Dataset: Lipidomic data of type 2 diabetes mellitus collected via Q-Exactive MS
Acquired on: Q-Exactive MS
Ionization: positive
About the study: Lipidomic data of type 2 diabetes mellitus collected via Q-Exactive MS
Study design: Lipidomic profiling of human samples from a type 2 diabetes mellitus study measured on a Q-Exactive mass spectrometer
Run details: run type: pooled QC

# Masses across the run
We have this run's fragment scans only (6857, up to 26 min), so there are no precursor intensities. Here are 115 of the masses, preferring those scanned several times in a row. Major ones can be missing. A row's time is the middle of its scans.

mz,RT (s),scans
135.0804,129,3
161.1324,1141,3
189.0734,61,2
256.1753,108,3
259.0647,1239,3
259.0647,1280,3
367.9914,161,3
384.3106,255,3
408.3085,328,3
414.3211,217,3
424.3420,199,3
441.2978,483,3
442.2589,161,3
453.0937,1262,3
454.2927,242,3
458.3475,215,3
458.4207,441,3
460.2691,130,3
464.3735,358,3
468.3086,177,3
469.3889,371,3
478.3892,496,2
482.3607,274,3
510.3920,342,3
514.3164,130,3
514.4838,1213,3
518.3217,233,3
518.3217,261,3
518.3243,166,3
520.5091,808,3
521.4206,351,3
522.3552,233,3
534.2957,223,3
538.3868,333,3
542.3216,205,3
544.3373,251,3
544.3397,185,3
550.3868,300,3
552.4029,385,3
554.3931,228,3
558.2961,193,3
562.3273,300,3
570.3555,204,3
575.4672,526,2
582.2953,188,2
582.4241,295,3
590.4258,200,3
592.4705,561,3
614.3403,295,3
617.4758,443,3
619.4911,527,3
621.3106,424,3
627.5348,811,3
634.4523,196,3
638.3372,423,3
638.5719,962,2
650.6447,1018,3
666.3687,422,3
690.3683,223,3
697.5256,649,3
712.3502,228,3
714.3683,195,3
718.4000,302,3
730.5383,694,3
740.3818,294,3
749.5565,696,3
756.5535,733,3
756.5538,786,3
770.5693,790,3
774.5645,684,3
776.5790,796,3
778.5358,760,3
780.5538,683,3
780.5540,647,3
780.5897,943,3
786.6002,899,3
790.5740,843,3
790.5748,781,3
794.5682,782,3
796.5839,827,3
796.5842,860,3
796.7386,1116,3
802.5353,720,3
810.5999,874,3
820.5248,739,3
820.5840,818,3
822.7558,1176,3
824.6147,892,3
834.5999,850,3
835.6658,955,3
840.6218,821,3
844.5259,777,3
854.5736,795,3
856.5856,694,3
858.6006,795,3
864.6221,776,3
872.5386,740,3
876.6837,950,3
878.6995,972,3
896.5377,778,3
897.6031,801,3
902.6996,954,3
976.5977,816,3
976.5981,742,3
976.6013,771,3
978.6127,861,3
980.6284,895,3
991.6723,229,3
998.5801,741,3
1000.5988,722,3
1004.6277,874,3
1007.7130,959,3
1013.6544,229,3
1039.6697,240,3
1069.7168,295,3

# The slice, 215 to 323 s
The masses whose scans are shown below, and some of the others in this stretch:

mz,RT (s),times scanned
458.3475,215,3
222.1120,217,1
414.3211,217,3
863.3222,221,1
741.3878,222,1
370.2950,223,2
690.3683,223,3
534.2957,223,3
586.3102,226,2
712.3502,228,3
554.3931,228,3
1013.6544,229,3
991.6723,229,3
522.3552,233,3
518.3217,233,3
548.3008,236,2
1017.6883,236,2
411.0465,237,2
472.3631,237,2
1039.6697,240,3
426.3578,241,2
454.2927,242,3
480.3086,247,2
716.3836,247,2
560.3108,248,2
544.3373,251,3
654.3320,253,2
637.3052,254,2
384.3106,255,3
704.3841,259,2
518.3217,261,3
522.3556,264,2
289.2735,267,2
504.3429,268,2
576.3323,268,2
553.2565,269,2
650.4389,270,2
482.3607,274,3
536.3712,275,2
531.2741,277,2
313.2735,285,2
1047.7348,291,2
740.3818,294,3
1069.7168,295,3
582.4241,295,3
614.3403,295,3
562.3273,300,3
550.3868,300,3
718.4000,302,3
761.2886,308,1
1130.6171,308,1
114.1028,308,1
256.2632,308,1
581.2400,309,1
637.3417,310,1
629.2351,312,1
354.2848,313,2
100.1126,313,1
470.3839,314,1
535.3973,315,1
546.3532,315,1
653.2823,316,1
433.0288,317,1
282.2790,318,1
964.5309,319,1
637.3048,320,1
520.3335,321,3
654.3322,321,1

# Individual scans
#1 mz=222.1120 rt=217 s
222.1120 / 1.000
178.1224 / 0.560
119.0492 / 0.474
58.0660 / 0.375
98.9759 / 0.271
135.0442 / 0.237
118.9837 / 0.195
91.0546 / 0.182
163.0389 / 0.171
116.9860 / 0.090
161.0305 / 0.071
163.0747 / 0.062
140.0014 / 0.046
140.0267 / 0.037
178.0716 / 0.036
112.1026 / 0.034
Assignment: Assigned ions: 178.1224 C11H16NO+, 163.0389 C9H7O3+, 135.0442 C8H7O2+, 119.0492 C8H7O+, 91.0546 C7H7+, 58.0660 C3H8N+. Best ion formula, uncertain: C12H16NO3+.

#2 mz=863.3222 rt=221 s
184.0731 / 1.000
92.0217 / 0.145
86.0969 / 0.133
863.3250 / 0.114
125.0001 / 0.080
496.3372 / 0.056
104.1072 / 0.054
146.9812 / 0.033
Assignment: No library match. No confident formula. By mass alone: 104.1072 C5H14NO+, 86.0969 C5H12N+.

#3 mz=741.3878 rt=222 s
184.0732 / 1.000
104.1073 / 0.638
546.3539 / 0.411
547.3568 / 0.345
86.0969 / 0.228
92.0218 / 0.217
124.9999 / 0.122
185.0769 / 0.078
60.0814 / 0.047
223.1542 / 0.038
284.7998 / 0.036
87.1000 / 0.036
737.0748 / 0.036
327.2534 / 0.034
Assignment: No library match. No confident formula. By mass alone: 104.1073 C5H14NO+, 86.0969 C5H12N+.

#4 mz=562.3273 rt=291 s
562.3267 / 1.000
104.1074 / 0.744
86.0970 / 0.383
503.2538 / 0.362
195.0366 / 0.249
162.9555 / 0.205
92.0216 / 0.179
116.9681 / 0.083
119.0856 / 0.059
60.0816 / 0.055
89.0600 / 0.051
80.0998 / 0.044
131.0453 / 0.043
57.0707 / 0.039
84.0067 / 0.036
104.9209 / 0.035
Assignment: Fragments: 503.2538 C23H45KO7P+, 162.9555 C2H5KO4P+, 119.0856 C9H11+, 104.1074 C5H14NO+, 86.0970 C5H12N+, 60.0816 C3H10N+. Probably LPC 18:0, C26H54NO7P, as [M+K]+.

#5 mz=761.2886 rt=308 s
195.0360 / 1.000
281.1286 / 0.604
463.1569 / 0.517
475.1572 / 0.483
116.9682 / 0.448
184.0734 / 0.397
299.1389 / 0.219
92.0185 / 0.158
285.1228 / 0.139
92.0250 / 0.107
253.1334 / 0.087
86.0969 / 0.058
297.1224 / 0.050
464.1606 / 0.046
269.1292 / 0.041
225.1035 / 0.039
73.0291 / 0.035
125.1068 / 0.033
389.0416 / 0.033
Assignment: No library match. No confident formula. By mass alone: 92.0250 C4H2N3+, 86.0969 C5H12N+.

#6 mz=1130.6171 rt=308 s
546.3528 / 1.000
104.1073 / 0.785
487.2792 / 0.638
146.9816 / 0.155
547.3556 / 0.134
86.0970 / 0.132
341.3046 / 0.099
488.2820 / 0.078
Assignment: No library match. No confident formula. By mass alone: 104.1073 C5H14NO+, 86.0970 C5H12N+.

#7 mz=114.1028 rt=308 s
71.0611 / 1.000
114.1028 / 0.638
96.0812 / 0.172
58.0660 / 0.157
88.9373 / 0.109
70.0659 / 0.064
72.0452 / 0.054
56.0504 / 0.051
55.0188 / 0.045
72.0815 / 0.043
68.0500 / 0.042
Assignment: Fragments: 71.0611 C3H7N2+, 70.0659 C4H8N+, 58.0660 C3H8N+. Likely formula C5H11N3 ([M+H]+, ion C5H12N3+).

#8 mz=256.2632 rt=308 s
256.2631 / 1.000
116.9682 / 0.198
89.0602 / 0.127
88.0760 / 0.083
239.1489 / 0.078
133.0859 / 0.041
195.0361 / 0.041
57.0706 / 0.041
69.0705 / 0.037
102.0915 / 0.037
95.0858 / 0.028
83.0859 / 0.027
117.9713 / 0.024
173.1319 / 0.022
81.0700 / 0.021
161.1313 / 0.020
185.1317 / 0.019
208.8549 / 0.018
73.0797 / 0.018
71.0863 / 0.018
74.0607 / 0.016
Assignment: Ion formula C16H34NO+; adduct and structure open. This scan alone may not settle the call.

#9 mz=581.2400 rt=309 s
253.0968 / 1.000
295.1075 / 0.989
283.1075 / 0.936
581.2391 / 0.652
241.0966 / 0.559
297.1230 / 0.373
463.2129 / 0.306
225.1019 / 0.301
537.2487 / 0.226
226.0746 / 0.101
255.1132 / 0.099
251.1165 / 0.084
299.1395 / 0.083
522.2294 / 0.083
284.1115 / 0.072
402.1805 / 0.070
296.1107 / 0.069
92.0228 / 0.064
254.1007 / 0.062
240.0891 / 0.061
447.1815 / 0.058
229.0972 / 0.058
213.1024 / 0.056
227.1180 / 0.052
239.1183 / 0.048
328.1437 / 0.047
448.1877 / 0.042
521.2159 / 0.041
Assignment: Fragments: 299.1395 C17H19N2O3+, 255.1132 C15H15N2O2+, 229.0972 C13H13N2O2+, 213.1024 C13H13N2O+. Best ion formula, uncertain: C33H33N4O6+.

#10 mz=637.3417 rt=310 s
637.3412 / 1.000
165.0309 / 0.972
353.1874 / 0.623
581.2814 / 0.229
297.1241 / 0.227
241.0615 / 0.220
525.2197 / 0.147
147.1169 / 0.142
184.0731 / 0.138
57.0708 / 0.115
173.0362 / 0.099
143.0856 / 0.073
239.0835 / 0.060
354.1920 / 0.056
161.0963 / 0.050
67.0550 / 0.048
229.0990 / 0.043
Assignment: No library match. No confident formula. Neutral losses: C4H8 to 581.2814. By mass alone: 147.1169 C11H15+, 143.0856 C11H11+.

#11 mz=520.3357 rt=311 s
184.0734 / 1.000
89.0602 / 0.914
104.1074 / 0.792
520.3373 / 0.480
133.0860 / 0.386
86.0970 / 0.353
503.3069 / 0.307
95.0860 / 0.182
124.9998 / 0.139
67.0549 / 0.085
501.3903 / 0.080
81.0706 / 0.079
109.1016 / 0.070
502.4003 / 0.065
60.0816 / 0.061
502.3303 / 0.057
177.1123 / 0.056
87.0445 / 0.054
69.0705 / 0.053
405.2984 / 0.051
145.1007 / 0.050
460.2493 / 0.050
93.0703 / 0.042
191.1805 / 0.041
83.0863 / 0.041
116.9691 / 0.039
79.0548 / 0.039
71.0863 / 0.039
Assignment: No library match. Formula candidates: C26H47N3NaO6+, score 0.39. By mass alone: 133.0860 C6H13O3+, 104.1074 C5H14NO+, 95.0860 C7H11+, 89.0602 C4H9O2+, 86.0970 C5H12N+.

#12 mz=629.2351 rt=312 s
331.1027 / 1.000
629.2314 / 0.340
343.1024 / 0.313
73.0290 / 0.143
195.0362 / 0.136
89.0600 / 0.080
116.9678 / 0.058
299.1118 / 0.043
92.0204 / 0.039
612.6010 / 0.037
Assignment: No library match. No confident formula. By mass alone: 89.0600 C4H9O2+, 73.0290 C3H5O2+.

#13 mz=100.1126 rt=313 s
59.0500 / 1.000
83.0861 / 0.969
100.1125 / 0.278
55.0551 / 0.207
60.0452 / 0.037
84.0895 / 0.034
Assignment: Peaks explained: 83.0861 C6H11+, 55.0551 C4H7+. Ion formula C6H14N+; adduct and structure open.

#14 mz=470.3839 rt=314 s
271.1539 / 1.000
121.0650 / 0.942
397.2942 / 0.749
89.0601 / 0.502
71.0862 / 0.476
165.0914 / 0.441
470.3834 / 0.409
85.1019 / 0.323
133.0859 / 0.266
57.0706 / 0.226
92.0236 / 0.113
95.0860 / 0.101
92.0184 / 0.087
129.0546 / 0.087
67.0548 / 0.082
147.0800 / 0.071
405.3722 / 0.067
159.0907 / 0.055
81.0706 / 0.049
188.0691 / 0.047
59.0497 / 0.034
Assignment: Likely formula C27H48O5 ([M+NH4]+, ion C27H52NO5+). This scan alone may not settle the call.

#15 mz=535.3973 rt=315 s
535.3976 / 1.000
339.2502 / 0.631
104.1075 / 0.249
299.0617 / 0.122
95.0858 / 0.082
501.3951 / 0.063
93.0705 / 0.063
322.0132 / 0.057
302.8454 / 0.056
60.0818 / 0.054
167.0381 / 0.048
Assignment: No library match. No confident formula. By mass alone: 104.1075 C5H14NO+, 95.0858 C7H11+, 93.0705 C7H9+.

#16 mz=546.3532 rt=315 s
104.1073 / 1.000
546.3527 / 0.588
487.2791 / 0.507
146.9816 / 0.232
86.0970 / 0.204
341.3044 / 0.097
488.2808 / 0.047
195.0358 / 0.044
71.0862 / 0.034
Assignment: Fragment formulas: 146.9816 C2H5NaO4P+, 104.1073 C5H14NO+. Likely formula C26H54NO7P ([M+Na]+, ion C26H54NNaO7P+).

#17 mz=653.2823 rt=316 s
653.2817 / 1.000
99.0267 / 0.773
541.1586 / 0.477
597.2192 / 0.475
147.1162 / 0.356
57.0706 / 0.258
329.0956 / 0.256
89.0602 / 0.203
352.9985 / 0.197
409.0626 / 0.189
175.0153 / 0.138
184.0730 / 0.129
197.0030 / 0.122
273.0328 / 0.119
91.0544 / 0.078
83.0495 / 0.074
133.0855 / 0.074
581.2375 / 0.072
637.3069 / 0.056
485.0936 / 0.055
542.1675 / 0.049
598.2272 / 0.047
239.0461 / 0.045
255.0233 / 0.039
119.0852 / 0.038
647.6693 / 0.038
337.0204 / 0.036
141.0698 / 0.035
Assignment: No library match. No confident formula. By mass alone: 91.0544 C7H7+, 89.0602 C4H9O2+, 83.0495 C5H7O+, 57.0706 C4H9+.

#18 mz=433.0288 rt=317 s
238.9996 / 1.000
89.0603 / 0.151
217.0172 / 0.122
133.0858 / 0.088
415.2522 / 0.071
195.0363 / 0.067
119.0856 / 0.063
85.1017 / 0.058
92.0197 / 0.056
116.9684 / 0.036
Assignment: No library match. Formula candidates: C16H18ClN2O6S2+, score 0.12. By mass alone: 133.0858 C6H13O3+, 119.0856 C9H11+, 89.0603 C4H9O2+, 85.1017 C6H13+.

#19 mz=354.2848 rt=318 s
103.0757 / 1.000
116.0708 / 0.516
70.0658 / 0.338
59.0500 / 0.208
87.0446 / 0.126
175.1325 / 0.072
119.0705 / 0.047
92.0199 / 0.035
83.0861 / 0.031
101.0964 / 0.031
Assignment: Assigned ions: 103.0757 C5H11O2+, 59.0500 C3H7O+. Best ion formula, uncertain: C17H40NO6+.

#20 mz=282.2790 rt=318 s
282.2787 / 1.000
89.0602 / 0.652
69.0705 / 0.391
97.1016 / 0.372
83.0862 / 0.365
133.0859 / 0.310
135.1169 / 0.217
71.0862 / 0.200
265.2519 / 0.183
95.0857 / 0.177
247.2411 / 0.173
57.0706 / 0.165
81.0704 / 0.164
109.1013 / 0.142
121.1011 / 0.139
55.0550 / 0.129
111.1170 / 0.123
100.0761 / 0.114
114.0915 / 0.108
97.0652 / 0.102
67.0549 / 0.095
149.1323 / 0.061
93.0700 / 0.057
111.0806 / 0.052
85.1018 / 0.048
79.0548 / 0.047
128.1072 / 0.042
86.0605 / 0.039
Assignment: Fragments: 135.1169 C10H15+, 97.1016 C7H13+, 83.0862 C6H11+, 69.0705 C5H9+. Ion formula C18H36NO+; adduct and structure open. Likely class: Fatty Acyls.

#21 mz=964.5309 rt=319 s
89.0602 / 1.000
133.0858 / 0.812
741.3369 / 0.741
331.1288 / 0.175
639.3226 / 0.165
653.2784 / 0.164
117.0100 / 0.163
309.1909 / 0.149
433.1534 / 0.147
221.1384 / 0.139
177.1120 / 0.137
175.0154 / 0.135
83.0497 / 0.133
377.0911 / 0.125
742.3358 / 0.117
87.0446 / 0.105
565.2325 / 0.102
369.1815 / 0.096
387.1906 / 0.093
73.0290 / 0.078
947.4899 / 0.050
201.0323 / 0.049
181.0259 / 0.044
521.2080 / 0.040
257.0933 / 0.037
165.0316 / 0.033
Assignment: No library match. No confident formula. By mass alone: 89.0602 C4H9O2+, 87.0446 C4H7O2+, 83.0497 C5H7O+, 73.0290 C3H5O2+.

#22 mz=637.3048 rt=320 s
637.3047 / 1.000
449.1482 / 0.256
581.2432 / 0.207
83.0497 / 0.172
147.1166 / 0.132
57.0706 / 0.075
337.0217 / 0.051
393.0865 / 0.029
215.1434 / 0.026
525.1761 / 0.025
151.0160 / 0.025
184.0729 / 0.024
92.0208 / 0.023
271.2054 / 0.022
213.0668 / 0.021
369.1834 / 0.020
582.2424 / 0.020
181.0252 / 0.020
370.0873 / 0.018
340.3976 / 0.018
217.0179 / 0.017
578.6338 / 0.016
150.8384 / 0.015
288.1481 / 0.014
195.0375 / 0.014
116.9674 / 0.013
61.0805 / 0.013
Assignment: Fragments: 581.2432 C29H43O8P2+, 147.1166 C11H15+, 83.0497 C5H7O+, 57.0706 C4H9+. Likely formula C33H50O8P2 ([M+H]+, ion C33H51O8P2+).
Possible structures for C33H50O8P2 [M+H]+ (probability): CC(C)(C)c1ccc(OP2(=O)OCC3(CO2)COP(=O)(Oc2ccc(C(C)(C)C)cc2C(C)(C)C)OC3)c(C(C)(C)C)c1 (0.43); not listed (0.57)

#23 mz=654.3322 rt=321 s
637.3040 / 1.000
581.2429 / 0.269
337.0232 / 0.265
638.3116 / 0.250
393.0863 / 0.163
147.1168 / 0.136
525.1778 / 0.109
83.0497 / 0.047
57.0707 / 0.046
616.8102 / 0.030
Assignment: Elutes with scan 22, and together they fit one molecule, C33H50O8P2, as [M+H]+ there and [M+NH4]+ here. So this ion is probably C33H54NO8P2+.

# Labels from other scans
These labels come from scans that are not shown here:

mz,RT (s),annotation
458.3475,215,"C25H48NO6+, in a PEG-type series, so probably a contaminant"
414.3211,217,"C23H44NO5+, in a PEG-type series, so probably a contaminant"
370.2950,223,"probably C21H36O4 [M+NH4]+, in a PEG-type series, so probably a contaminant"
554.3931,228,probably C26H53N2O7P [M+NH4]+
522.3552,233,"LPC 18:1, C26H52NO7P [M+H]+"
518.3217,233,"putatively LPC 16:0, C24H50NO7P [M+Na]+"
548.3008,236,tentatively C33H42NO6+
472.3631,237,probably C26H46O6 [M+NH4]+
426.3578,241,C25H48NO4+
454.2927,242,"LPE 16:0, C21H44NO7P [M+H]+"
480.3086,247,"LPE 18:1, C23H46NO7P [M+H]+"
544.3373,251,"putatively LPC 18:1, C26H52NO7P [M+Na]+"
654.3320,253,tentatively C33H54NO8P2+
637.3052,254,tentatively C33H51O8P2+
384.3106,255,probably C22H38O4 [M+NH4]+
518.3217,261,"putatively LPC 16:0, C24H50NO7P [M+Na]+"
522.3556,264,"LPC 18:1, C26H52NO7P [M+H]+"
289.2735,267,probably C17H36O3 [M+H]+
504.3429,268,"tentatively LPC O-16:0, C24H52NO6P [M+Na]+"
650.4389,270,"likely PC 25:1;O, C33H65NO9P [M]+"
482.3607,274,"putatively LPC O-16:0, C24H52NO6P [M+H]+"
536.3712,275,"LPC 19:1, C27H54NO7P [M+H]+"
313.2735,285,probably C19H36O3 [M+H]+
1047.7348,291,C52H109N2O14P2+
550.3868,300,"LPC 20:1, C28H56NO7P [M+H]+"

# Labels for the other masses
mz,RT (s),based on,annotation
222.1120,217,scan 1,tentatively C12H16NO3+
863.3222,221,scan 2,unassigned
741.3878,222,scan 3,unassigned
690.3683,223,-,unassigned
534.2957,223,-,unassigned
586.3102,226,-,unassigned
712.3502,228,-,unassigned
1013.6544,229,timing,probably [2M+Na]+ of the molecule that gives 518.3217 (putatively LPC 16:0)
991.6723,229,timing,probably [2M+H]+ of the molecule that gives 518.3217 (putatively LPC 16:0)
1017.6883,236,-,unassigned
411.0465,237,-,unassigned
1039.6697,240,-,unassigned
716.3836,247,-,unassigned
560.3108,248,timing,probably [M+K]+ of the molecule that gives 544.3373 (putatively LPC 18:1)
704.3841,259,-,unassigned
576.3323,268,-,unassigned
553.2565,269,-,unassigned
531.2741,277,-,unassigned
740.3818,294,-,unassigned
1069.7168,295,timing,probably [2M+Na]+ of the molecule that gives 562.3273 (likely LPC 18:0)
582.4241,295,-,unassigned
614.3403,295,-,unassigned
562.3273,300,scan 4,"likely LPC 18:0, C26H54NO7P [M+K]+"
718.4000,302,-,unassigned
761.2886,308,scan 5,unassigned
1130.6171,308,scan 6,unassigned
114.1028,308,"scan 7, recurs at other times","probably C5H11N3 [M+H]+ (perhaps background, or a peak's tail)"
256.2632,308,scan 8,probably C16H34NO+
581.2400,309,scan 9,tentatively C33H33N4O6+
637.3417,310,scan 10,unassigned
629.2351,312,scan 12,unassigned
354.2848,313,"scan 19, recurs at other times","tentatively C17H40NO6+ (perhaps background, or a peak's tail)"
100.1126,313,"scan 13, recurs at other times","C6H14N+ (perhaps background, or a peak's tail)"
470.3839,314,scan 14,probably C27H48O5 [M+NH4]+
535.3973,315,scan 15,unassigned
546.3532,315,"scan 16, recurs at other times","probably C26H54NO7P [M+Na]+ (perhaps background, or a peak's tail)"
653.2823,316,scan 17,unassigned
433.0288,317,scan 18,unassigned
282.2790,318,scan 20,C18H36NO+
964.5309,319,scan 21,unassigned
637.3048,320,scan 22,probably C33H50O8P2 [M+H]+
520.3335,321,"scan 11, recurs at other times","unassigned (perhaps background, or a peak's tail)"
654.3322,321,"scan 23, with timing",probably [M+NH4]+ of the molecule that gives 637.3048 (C33H50O8P2)

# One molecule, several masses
- At 233 s, 3 masses probably come from one molecule, putatively LPC 16:0 (C24H50NO7P): 518.3217 [M+Na]+, 991.6723 [2M+H]+ and 1013.6544 [2M+Na]+.
- At 251 s, 2 masses probably come from one molecule, putatively LPC 18:1 (C26H52NO7P): 544.3373 [M+Na]+ and 560.3108 [M+K]+.
- At 300 s, 2 masses probably come from one molecule, likely LPC 18:0 (C26H54NO7P): 562.3273 [M+K]+ and 1069.7168 [2M+Na]+.
- At 320 s, 2 masses probably come from one molecule, C33H50O8P2: 637.3048 [M+H]+ and 654.3322 [M+NH4]+.